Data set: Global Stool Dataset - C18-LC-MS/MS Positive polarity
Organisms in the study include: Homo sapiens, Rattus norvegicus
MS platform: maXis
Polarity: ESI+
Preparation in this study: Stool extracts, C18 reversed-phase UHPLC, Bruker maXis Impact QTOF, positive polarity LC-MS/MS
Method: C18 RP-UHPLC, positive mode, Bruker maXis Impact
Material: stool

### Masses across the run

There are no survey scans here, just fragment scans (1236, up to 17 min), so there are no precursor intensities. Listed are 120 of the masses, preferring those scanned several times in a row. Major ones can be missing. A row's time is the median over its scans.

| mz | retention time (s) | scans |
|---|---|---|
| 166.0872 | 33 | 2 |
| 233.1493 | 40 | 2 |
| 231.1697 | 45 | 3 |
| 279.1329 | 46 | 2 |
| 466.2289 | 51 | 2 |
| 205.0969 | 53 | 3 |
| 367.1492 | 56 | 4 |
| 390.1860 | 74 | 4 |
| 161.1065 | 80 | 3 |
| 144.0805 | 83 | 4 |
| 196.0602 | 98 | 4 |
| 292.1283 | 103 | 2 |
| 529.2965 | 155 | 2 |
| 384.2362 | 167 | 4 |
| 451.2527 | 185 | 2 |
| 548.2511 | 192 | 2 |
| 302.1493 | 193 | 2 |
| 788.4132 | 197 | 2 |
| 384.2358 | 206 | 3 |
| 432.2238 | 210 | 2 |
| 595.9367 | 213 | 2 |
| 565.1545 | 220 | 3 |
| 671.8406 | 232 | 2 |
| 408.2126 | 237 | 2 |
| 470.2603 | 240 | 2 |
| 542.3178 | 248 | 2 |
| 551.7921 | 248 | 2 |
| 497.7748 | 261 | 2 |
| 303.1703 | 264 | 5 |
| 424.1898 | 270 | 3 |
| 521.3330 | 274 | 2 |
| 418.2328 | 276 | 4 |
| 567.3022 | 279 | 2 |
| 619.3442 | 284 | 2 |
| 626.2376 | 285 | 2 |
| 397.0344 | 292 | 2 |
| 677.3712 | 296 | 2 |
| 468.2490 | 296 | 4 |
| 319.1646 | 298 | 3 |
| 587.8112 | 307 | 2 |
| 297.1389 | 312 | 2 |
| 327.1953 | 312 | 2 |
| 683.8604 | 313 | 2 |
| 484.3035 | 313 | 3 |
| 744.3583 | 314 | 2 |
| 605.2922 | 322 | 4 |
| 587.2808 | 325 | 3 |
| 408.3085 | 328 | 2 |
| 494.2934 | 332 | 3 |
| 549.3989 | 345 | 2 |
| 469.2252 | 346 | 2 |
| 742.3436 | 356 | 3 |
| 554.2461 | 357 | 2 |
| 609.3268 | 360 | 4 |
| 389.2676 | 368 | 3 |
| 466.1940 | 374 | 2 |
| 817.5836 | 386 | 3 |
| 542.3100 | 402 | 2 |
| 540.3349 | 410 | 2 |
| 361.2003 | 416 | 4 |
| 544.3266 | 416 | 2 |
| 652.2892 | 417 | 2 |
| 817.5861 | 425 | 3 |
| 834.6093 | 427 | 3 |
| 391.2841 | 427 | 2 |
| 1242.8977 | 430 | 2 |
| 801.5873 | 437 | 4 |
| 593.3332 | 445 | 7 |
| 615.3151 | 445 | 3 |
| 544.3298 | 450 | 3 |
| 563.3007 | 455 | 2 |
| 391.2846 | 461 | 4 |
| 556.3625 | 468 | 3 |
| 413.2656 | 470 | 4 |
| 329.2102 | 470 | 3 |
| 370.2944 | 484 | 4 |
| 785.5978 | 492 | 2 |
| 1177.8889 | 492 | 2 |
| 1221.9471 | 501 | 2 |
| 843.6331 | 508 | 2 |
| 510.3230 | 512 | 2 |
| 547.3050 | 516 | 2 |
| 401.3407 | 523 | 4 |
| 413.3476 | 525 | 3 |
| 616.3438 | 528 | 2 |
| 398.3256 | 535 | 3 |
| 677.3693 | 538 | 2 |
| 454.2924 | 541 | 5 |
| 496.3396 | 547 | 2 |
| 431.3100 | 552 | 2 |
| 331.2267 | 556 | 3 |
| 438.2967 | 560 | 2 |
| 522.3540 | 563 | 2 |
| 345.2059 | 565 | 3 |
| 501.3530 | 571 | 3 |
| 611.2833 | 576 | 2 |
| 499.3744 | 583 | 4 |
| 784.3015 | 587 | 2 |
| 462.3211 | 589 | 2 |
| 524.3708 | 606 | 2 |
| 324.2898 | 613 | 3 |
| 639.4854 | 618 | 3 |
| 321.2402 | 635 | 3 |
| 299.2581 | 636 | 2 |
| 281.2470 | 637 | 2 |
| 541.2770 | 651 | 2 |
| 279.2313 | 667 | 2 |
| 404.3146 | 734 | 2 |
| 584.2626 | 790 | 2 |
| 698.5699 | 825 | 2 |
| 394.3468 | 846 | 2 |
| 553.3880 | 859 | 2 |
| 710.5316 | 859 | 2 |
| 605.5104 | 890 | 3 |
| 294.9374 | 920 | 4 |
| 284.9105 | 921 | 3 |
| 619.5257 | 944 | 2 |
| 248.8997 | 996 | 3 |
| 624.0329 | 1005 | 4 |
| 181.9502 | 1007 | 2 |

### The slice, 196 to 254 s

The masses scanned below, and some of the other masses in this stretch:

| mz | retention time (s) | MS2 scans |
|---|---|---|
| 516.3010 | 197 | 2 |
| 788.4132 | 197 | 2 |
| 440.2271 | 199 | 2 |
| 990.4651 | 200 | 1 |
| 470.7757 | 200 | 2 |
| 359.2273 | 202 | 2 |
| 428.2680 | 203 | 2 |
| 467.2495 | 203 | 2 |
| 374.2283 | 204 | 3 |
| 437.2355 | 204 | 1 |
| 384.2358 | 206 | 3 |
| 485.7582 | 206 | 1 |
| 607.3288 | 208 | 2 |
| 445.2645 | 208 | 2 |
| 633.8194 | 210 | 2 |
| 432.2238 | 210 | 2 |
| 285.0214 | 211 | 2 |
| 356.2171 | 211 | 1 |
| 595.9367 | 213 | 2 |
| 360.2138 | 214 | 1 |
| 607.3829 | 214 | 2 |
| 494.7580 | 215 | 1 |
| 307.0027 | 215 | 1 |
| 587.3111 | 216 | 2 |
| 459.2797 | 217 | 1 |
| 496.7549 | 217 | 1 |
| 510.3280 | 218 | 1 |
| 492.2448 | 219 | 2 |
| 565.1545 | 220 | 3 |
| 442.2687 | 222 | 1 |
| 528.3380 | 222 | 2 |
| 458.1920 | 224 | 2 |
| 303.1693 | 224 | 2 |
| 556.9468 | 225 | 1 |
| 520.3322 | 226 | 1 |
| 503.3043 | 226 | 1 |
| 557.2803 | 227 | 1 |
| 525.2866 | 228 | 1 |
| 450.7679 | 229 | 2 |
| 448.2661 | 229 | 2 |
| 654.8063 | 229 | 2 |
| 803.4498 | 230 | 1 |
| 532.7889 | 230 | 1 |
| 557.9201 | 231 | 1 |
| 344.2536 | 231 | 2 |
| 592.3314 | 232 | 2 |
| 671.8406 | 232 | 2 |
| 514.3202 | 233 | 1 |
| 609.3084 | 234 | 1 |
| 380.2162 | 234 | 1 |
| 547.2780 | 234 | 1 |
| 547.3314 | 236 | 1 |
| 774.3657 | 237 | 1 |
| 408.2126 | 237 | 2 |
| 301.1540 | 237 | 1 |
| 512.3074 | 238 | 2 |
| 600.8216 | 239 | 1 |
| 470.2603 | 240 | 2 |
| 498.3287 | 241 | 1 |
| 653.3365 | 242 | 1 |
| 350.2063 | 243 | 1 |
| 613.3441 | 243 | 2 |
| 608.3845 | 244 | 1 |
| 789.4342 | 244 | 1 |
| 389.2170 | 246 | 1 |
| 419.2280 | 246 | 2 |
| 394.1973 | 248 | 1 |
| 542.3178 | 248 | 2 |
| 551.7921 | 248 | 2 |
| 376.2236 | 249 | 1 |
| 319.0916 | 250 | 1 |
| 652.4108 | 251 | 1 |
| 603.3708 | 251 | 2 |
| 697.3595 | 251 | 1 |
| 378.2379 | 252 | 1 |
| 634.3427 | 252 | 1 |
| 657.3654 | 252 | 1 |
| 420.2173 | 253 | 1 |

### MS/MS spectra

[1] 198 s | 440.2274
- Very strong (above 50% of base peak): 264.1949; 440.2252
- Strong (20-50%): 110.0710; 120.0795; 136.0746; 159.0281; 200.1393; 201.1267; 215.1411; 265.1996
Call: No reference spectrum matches. No confident formula. Losses from the precursor: C6H8O6 to 264.1949.

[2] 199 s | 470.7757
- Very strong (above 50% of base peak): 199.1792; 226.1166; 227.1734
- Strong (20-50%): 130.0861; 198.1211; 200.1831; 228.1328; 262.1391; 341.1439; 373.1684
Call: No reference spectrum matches. No confident formula. Low-mass fragments fit 130.0861 C6H12NO2+.

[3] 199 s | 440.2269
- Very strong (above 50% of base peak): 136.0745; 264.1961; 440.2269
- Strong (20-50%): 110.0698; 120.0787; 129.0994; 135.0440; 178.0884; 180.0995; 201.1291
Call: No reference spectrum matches. No confident formula. Losses from the precursor: C6H8O6 to 264.1961.

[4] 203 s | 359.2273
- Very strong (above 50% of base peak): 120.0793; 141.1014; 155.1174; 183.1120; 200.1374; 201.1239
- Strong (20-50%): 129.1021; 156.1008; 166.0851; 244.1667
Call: The ion is C16H31N4O5+. (p = 0.93). Likely class: Polypeptides.
Assigned peaks:
201.1239 = C9H17N2O3+
183.1120 = C9H15N2O2+
166.0851 = C9H12NO2+
156.1008 = C8H14NO2+
155.1174 = C8H15N2O+
141.1014 = C7H13N2O+
129.1021 = C6H13N2O+

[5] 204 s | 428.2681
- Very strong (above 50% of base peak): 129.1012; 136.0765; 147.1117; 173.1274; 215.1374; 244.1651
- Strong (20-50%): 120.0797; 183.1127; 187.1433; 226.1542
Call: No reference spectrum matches. No confident formula. Low-mass fragments fit 147.1117 C6H15N2O2+, 120.0797 C8H10N+. Often a marker: 120.0797 (phenylalanine immonium); isomers are possible.

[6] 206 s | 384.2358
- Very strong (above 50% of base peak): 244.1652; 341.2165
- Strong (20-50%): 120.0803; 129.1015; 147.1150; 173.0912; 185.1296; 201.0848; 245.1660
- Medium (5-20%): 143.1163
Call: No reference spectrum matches. No confident formula. Low-mass fragments fit 173.0912 C7H13N2O3+, 120.0803 C8H10N+. Often a marker: 120.0803 (phenylalanine immonium); isomers are possible.

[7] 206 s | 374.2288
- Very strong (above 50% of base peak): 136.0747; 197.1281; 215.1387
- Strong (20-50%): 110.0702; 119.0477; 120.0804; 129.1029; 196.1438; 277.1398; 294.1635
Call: Best ion formula, uncertain: C17H32N3O6+. A better scan would help confirm this. (p = 0.75).
Structure candidates for C17H31N3O6 [M+H]+, most likely first:
Glu-Leu-Leu, CC(C)CC(NC(=O)C(CC(C)C)NC(=O)C(N)CCC(=O)O)C(=O)O, p=0.07
Glu-Leu-Ile, CCC(C)C(NC(=O)C(CC(C)C)NC(=O)C(N)CCC(=O)O)C(=O)O, p=0.05
CC(C)CC(NC(=O)C(CC(C)C)NC(=O)CCC(N)C(=O)O)C(=O)O, p=0.05
Glu-Ile-Leu, CCC(C)C(NC(=O)C(N)CCC(=O)O)C(=O)NC(CC(C)C)C(=O)O, p=0.04
something else, p=0.79
Assigned peaks:
294.1635 = C11H24N3O6+ loss of C6H8
277.1398 = C11H21N2O6+ loss of C6H11N
215.1387 = C10H19N2O3+
197.1281 = C10H17N2O2+
196.1438 = C10H18N3O+
136.0747 = C8H10NO+
120.0804 = C8H10N+
119.0477 = C6H5N3+•
110.0702 = C5H8N3+

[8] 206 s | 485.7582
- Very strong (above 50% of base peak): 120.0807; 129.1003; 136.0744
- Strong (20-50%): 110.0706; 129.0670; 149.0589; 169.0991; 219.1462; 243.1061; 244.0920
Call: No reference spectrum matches. No confident formula. Low-mass fragments fit 120.0807 C8H10N+, 110.0706 C5H8N3+. Often a marker: 120.0807 (phenylalanine immonium), 110.0706 (histidine immonium); isomers are possible.

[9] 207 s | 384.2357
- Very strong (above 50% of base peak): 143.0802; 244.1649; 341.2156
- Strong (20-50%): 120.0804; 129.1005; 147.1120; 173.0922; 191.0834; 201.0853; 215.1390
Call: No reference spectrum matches. No confident formula. Low-mass fragments fit 147.1120 C6H15N2O2+, 143.0802 C6H11N2O2+, 120.0804 C8H10N+. Often a marker: 120.0804 (phenylalanine immonium); isomers are possible.

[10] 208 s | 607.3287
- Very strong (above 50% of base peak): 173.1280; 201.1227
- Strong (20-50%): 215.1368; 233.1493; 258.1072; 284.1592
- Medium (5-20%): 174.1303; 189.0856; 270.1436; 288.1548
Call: Likely formula C25H46N6O11 ([M+H]+, ion C25H47N6O11+). (p = 0.98). Likely class: Carboxylic acids and derivatives.
Assigned peaks:
288.1548 = C12H22N3O5+
284.1592 = C13H22N3O4+
270.1436 = C12H20N3O4+
258.1072 = C10H16N3O5+
201.1227 = C9H17N2O3+
189.0856 = C7H13N2O4+
173.1280 = C8H17N2O2+

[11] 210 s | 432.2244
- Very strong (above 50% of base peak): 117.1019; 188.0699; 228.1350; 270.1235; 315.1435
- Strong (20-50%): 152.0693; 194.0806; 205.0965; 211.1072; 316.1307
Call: Likely CC(C)C(N)C(=O)NC(CCC(N)=O)C(=O)NC(Cc1c[nH]c2ccccc12)C(=O)O or a close isomer (C21H29N5O5, [M+H]+). (p = 0.75).
Assigned peaks:
315.1435 = C16H19N4O3+
270.1235 = C15H16N3O2+
211.1072 = C10H15N2O3+
205.0965 = C11H13N2O2+
194.0806 = C10H12NO3+
188.0699 = C11H10NO2+
152.0693 = C8H10NO2+
117.1019 = C5H13N2O+

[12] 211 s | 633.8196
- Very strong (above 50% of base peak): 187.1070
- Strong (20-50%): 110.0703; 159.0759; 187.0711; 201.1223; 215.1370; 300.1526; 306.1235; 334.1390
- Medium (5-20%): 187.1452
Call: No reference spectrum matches. No confident formula. Low-mass fragments fit 159.0759 C6H11N2O3+, 110.0703 C5H8N3+. Often a marker: 110.0703 (histidine immonium); isomers are possible.

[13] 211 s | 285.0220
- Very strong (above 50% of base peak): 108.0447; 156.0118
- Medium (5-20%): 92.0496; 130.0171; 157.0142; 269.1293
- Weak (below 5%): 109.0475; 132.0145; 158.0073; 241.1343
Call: Likely Sulfachloropyridazine, Nc1ccc(S(=O)(=O)Nc2ccc(Cl)nn2)cc1 (C10H9ClN4O2S, [M+H]+). (p = 0.89). Likely class: Benzene and substituted derivatives.
Structure candidates for C10H9ClN4O2S [M+H]+, most likely first:
Sulfachloropyridazine, Nc1ccc(S(=O)(=O)Nc2ccc(Cl)nn2)cc1, p=0.89
Sulfaclozine, Nc1ccc(S(=O)(=O)Nc2cncc(Cl)n2)cc1, p=0.04
something else, p=0.07
Assigned peaks:
156.0118 = C6H6NO2S+ from *S(=O)(=O)c1ccc(N)cc1
130.0171 = C4H5ClN3+ from *Nc1ccc(Cl)nn1
108.0447 = C6H6NO+
92.0496 = C6H6N+ from *c1ccc(N)cc1

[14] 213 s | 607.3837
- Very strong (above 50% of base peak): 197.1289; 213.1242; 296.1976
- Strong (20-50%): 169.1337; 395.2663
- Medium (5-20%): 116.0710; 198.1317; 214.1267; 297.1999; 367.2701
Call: [M+H]+ of C30H50N6O7; a weak lead is CC(C)C(NC(=O)C1CCCN1)C(=O)NC(C(=O)NC(C(=O)N1CCCC1C(=O)N1CCCC1C(=O)O)C(C)C)C(C)C or something close to it. (p = 0.65). Likely class: Polypeptides.
Assigned peaks:
213.1242 = C13H15N3+•
197.1289 = C10H17N2O2+
169.1337 = C9H17N2O+
116.0710 = C5H10NO2+

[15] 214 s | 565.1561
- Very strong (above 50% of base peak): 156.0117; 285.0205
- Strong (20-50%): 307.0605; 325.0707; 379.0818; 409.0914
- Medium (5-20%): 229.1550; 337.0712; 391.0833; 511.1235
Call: The ion is C26H29O14+.

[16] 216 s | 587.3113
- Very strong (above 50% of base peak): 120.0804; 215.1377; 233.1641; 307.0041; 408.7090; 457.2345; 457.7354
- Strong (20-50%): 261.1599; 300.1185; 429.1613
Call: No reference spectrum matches. No confident formula. Low-mass fragments fit 120.0804 C8H10N+. Often a marker: 120.0804 (phenylalanine immonium); isomers are possible.

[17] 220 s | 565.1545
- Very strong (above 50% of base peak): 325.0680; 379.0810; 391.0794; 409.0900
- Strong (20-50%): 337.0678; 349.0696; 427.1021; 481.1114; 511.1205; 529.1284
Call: The ion is C26H29O14+. (p = 1.00). Likely class: Flavonoids.
Assigned peaks:
511.1205 = C26H23O11+ loss of 3 H2O
481.1114 = C25H21O10+
427.1021 = C22H19O9+
337.0678 = C19H13O6+
325.0680 = C18H13O6+

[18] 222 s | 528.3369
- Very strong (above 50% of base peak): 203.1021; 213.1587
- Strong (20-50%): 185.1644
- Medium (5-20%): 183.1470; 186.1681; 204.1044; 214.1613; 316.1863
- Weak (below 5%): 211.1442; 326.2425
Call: Likely formula C25H45N5O7 ([M+H]+, ion C25H46N5O7+). (p = 0.97). Likely class: Polypeptides.
Structure candidates for C25H45N5O7 [M+H]+, most likely first:
CC(C)CC(NC(=O)C(N)C(C)C)C(=O)NC(CC(C)C)C(=O)N1CCCC1C(=O)NC(CO)C(=O)O, p=0.11
something else, p=0.89
Assigned peaks:
316.1863 = C14H26N3O5+
213.1587 = C11H21N2O2+
211.1442 = C11H19N2O2+
203.1021 = C8H15N2O4+
185.1644 = C10H21N2O+

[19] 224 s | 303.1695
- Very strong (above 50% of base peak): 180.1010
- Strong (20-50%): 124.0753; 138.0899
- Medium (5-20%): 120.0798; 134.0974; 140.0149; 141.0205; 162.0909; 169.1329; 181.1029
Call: Best ion formula, uncertain: C17H23N2O3+. (p = 0.53).
Assigned peaks:
180.1010 = C10H14NO2+
169.1329 = C9H17N2O+
162.0909 = C10H12NO+
124.0753 = C7H10NO+
120.0798 = C8H10N+

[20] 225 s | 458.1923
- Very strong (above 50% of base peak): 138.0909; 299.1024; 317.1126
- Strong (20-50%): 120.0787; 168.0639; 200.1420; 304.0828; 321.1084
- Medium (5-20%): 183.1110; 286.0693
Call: Best ion formula, uncertain: C23H28N3O7+. A better scan would help confirm this. (p = 0.80).
Assigned peaks:
321.1084 = C15H17N2O6+
317.1126 = C16H17N2O5+
299.1024 = C16H15N2O4+
286.0693 = C15H12NO5+
200.1420 = C14H18N+
168.0639 = C8H10NO3+
138.0909 = C8H12NO+

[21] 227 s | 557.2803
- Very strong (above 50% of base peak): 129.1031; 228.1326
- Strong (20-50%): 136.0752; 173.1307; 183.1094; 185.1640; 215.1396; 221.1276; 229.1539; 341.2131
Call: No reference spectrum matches. No confident formula.

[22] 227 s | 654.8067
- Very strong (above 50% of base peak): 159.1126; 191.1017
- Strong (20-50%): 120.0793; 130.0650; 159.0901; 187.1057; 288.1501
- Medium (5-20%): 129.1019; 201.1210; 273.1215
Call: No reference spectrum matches. No confident formula. Low-mass fragments fit 130.0650 C9H8N+. Often a marker: 130.0650 (indole methylene); isomers are possible.

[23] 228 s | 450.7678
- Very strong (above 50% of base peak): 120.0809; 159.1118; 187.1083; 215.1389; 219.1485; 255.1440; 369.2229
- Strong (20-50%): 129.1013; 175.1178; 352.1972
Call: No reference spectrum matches. No confident formula. Low-mass fragments fit 120.0809 C8H10N+. Often a marker: 120.0809 (phenylalanine immonium); isomers are possible.

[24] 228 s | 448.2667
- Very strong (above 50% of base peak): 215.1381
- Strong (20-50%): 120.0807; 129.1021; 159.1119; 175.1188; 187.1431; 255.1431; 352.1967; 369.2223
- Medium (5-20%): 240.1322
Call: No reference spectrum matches. No confident formula. Low-mass fragments fit 129.1021 C6H13N2O+, 120.0807 C8H10N+. Often a marker: 120.0807 (phenylalanine immonium); isomers are possible.

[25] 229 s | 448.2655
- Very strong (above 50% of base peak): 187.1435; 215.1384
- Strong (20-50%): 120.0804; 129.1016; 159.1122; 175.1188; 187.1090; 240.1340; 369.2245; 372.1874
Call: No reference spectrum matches. Tentative formulas, best first: C20H38N3O8+ 0.11. Low-mass fragments fit 120.0804 C8H10N+. Often a marker: 120.0804 (phenylalanine immonium); isomers are possible.

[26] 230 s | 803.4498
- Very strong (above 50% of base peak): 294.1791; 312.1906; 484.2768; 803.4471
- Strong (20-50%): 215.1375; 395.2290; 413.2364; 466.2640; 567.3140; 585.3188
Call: Likely formula C35H62N8O13 ([M+H]+, ion C35H63N8O13+). (p = 0.92). Likely class: Polypeptides.
Assigned peaks:
803.4471 = precursor
484.2768 = C22H38N5O7+
215.1375 = C10H19N2O3+

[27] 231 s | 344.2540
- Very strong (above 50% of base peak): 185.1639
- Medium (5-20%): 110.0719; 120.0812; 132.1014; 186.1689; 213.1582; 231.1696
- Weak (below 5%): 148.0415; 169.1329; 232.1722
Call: Likely formula C17H33N3O4 ([M+H]+, ion C17H34N3O4+). (p = 0.99). Likely class: Polypeptides.
Structure candidates for C17H33N3O4 [M+H]+, most likely first:
Leu-Val-Ile, CCC(C)C(NC(=O)C(NC(=O)C(N)CC(C)C)C(C)C)C(=O)O, p=0.07
Ile-Val-Ile, CCC(C)C(N)C(=O)NC(C(=O)NC(C(=O)O)C(C)CC)C(C)C, p=0.04
something else, p=0.89
Assigned peaks:
231.1696 = C11H23N2O3+
213.1582 = C11H21N2O2+
185.1639 = C10H21N2O+
132.1014 = C6H14NO2+
120.0812 = C8H10N+

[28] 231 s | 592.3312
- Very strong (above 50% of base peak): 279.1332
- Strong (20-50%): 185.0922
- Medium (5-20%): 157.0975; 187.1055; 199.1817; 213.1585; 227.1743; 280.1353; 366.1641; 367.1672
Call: Likely formula C29H45N5O8 ([M+H]+, ion C29H46N5O8+). (p = 0.93). Likely class: Polypeptides.
Structure candidates for C29H45N5O8 [M+H]+, most likely first:
CCC(C)C(N)C(=O)NC(C(=O)NC(CO)C(=O)N1CCCC1C(=O)NC(Cc1ccc(O)cc1)C(=O)O)C(C)CC (in silico), p=0.05
CC(C)CC(N)C(=O)NC(CC(C)C)C(=O)NC(CO)C(=O)N1CCCC1C(=O)NC(Cc1ccc(O)cc1)C(=O)O (in silico), p=0.04
CCC(C)C(NC(=O)C(N)CC(C)C)C(=O)NC(CO)C(=O)N1CCCC1C(=O)NC(Cc1ccc(O)cc1)C(=O)O (in silico), p=0.03
something else, p=0.88
Assigned peaks:
366.1641 = C17H24N3O6+
279.1332 = C14H19N2O4+
227.1743 = C12H23N2O2+
213.1585 = C11H21N2O2+
185.0922 = C8H13N2O3+
157.0975 = C7H13N2O2+

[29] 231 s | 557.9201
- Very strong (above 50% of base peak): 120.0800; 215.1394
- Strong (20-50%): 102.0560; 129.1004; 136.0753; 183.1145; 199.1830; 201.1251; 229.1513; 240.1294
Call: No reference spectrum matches. No confident formula. Low-mass fragments fit 120.0800 C8H10N+. Often a marker: 120.0800 (phenylalanine immonium); isomers are possible.

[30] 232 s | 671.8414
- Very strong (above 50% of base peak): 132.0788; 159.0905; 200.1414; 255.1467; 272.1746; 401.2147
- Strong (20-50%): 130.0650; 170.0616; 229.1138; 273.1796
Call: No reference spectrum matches. No confident formula. Low-mass fragments fit 159.0905 C10H11N2+, 130.0650 C9H8N+. Often a marker: 159.0905 (tryptophan immonium), 130.0650 (indole methylene); isomers are possible.

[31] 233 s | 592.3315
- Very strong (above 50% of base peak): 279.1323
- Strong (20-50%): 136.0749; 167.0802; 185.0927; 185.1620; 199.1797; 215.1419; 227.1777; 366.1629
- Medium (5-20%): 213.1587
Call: Likely formula C29H45N5O8 ([M+H]+, ion C29H46N5O8+). (p = 0.92). Likely class: Polypeptides. A better scan would help confirm this.
Assigned peaks:
279.1323 = C14H19N2O4+
227.1777 = C17H23+
215.1419 = C15H19O+
213.1587 = C11H21N2O2+
199.1797 = C11H23N2O+
167.0802 = C8H11N2O2+
136.0749 = C8H10NO+

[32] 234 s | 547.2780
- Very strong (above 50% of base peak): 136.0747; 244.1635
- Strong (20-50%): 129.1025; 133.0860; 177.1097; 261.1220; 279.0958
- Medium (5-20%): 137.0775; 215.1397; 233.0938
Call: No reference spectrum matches. No confident formula. Low-mass fragments fit 133.0860 C6H13O3+, 129.1025 C6H13N2O+. Often a marker: 133.0860 (polyethylene glycol unit); isomers are possible.

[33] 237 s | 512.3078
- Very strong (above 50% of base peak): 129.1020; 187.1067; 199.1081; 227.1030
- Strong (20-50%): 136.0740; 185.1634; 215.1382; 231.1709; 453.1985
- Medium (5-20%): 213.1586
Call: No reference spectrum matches. No confident formula. Low-mass fragments fit 129.1020 C6H13N2O+.

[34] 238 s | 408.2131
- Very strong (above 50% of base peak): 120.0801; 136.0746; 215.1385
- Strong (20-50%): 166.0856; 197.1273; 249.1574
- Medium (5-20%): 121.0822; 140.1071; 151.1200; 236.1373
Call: Likely formula C20H29N3O6 ([M+H]+, ion C20H30N3O6+). (p = 0.79).
Structure candidates for C20H29N3O6 [M+H]+, most likely first:
Glu-Ile-Phe, CCC(C)C(NC(=O)C(N)CCC(=O)O)C(=O)NC(Cc1ccccc1)C(=O)O, p=0.15
Glu-Leu-Phe, CC(C)CC(NC(=O)C(N)CCC(=O)O)C(=O)NC(Cc1ccccc1)C(=O)O, p=0.07
something else, p=0.78
Assigned peaks:
249.1574 = C14H21N2O2+
236.1373 = C12H18N3O2+
215.1385 = C10H19N2O3+
197.1273 = C10H17N2O2+
166.0856 = C9H12NO2+
140.1071 = C8H14NO+
136.0746 = C8H10NO+
120.0801 = C8H10N+

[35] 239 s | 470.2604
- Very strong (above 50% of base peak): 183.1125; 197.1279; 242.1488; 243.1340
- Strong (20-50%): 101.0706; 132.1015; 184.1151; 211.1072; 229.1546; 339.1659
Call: Likely formula C21H35N5O7 ([M+H]+, ion C21H36N5O7+). (p = 0.84).
Structure candidates for C21H35N5O7 [M+H]+, most likely first:
CC(C)CC(NC(=O)C(CCC(N)=O)NC(=O)C(NC(=O)C1CCC(=O)N1)C(C)C)C(=O)O (in silico), p=0.08
CCC(C)C(NC(=O)C(CCC(N)=O)NC(=O)C(NC(=O)C1CCC(=O)N1)C(C)C)C(=O)O (in silico), p=0.07
something else, p=0.85
Assigned peaks:
339.1659 = C15H23N4O5+
243.1340 = C11H19N2O4+
242.1488 = C11H20N3O3+
229.1546 = C11H21N2O3+
211.1072 = C10H15N2O3+
197.1279 = C10H17N2O2+
183.1125 = C9H15N2O2+
132.1015 = C6H14NO2+
101.0706 = C4H9N2O+

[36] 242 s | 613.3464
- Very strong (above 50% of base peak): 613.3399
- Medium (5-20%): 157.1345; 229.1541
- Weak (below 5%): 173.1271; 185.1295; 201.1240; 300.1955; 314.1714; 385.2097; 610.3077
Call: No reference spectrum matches. No confident formula.

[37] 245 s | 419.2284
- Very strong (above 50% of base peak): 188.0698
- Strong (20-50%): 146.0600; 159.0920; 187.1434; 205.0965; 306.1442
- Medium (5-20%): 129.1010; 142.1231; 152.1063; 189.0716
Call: Likely formula C21H30N4O5 ([M+H]+, ion C21H31N4O5+). (p = 0.95).
Structure candidates for C21H30N4O5 [M+H]+, most likely first:
CCC(C)C(N)C(=O)NC(C(=O)NC(Cc1c[nH]c2ccccc12)C(=O)O)C(C)O, p=0.07
CC(C)CC(N)C(=O)NC(C(=O)NC(Cc1c[nH]c2ccccc12)C(=O)O)C(C)O, p=0.04
something else, p=0.89
Assigned peaks:
306.1442 = C15H20N3O4+
205.0965 = C11H13N2O2+
188.0698 = C11H10NO2+
187.1434 = C9H19N2O2+
159.0920 = C10H11N2+
152.1063 = C9H14NO+
146.0600 = C9H8NO+
142.1231 = C8H16NO+
129.1010 = C6H13N2O+

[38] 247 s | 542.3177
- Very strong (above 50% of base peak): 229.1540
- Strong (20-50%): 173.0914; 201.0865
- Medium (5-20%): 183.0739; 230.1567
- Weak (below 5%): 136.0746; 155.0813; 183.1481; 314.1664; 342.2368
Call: Likely formula C25H43N5O8 ([M+H]+, ion C25H44N5O8+). (p = 0.97). Likely class: Polypeptides.
Assigned peaks:
229.1540 = C11H21N2O3+
201.0865 = C8H13N2O4+
183.1481 = C10H19N2O+
173.0914 = C7H13N2O3+

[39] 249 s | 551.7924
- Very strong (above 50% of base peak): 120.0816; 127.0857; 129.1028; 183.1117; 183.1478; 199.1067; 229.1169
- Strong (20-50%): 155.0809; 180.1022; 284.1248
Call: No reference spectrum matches. No confident formula. Low-mass fragments fit 129.1028 C6H13N2O+.

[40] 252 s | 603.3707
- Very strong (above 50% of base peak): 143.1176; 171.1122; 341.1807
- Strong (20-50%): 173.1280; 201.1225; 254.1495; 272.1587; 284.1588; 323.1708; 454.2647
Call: Likely formula C27H50N6O9 ([M+H]+, ion C27H51N6O9+). (p = 0.97). Likely class: Carboxylic acids and derivatives.
Assigned peaks:
454.2647 = C21H36N5O6+
284.1588 = C13H22N3O4+
272.1587 = C12H22N3O4+
254.1495 = C12H20N3O3+
201.1225 = C9H17N2O3+
173.1280 = C8H17N2O2+
171.1122 = C8H15N2O2+
143.1176 = C7H15N2O+

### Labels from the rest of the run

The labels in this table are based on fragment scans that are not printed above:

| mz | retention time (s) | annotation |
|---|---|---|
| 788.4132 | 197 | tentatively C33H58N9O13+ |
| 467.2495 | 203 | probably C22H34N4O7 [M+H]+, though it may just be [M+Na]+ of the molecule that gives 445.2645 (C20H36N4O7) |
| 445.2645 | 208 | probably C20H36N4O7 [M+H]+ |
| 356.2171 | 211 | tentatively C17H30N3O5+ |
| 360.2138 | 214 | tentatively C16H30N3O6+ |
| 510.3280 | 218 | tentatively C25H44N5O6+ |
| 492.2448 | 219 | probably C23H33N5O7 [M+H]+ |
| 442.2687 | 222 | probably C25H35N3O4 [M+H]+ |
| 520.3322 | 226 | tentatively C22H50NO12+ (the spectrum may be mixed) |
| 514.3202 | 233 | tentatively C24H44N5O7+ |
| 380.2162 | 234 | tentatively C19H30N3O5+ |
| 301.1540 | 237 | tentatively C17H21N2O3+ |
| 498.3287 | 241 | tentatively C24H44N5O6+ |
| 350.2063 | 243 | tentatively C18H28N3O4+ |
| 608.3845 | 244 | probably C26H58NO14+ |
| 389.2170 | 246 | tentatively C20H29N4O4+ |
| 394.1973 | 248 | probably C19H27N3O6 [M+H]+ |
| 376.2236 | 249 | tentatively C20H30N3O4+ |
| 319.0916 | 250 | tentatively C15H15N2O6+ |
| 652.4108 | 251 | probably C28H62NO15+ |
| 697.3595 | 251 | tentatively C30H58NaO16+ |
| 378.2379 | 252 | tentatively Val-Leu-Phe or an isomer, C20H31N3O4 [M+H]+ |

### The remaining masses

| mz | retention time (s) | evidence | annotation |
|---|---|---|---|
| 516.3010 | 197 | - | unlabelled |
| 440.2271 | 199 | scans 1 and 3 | unlabelled |
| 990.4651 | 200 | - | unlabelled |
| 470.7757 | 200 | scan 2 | unlabelled |
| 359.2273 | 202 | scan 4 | C16H31N4O5+ |
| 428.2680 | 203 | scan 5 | unlabelled |
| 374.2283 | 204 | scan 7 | tentatively C17H32N3O6+ |
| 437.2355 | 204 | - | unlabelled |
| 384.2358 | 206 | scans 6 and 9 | unlabelled |
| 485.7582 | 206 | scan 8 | unlabelled |
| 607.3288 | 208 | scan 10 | probably C25H46N6O11 [M+H]+ |
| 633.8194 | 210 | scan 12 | unlabelled |
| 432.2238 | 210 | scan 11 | likely CC(C)C(N)C(=O)NC(CCC(N)=O)C(=O)NC(Cc1c[nH]c2ccccc12)C(=O)O or an isomer, C21H29N5O5 [M+H]+ |
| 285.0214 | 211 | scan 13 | likely Sulfachloropyridazine, C10H9ClN4O2S [M+H]+, often an added standard |
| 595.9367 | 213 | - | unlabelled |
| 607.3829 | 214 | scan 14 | tentatively CC(C)C(NC(=O)C1CCCN1)C(=O)NC(C(=O)NC(C(=O)N1CCCC1C(=O)N1CCCC1C(=O)O)C(C)C)C(C)C or an isomer, C30H50N6O7 [M+H]+ |
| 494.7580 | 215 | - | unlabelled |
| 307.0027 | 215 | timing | probably [M+Na]+ of the molecule that gives 285.0214 (likely Sulfachloropyridazine), often an added standard |
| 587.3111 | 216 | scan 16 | unlabelled |
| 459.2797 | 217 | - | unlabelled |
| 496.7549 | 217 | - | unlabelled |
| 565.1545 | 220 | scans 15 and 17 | probably C26H29O14+ |
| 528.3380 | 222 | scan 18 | probably C25H45N5O7 [M+H]+ |
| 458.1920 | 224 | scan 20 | tentatively C23H28N3O7+ |
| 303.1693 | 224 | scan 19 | tentatively C17H23N2O3+ |
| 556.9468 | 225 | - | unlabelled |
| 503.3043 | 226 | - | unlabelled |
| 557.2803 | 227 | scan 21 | unlabelled |
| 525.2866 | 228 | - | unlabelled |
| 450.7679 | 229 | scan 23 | unlabelled |
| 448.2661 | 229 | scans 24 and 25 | unlabelled |
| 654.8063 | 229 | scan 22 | unlabelled |
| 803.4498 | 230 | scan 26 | probably C35H62N8O13 [M+H]+ |
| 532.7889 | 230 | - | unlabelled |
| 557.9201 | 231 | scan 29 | unlabelled |
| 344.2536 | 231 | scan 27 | probably C17H33N3O4 [M+H]+ |
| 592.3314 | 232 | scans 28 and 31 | probably C29H45N5O8 [M+H]+ |
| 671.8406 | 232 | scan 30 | unlabelled |
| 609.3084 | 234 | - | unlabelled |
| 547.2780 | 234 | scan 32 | unlabelled |
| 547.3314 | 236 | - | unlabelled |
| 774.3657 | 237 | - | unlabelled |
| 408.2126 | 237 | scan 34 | probably C20H29N3O6 [M+H]+ |
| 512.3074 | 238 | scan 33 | unlabelled |
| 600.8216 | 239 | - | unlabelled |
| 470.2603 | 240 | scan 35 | probably C21H35N5O7 [M+H]+ |
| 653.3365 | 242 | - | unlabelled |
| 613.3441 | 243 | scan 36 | unlabelled |
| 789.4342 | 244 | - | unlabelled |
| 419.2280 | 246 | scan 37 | probably C21H30N4O5 [M+H]+ |
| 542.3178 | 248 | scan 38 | probably C25H43N5O8 [M+H]+ |
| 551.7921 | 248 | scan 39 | unlabelled |
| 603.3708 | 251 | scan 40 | probably C27H50N6O9 [M+H]+ |
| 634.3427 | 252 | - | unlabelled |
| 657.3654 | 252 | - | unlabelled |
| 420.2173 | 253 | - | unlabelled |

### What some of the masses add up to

- At 211 s, 2 masses probably come from one molecule, likely Sulfachloropyridazine (C10H9ClN4O2S), often an added standard: 285.0214 [M+H]+ and 307.0027 [M+Na]+.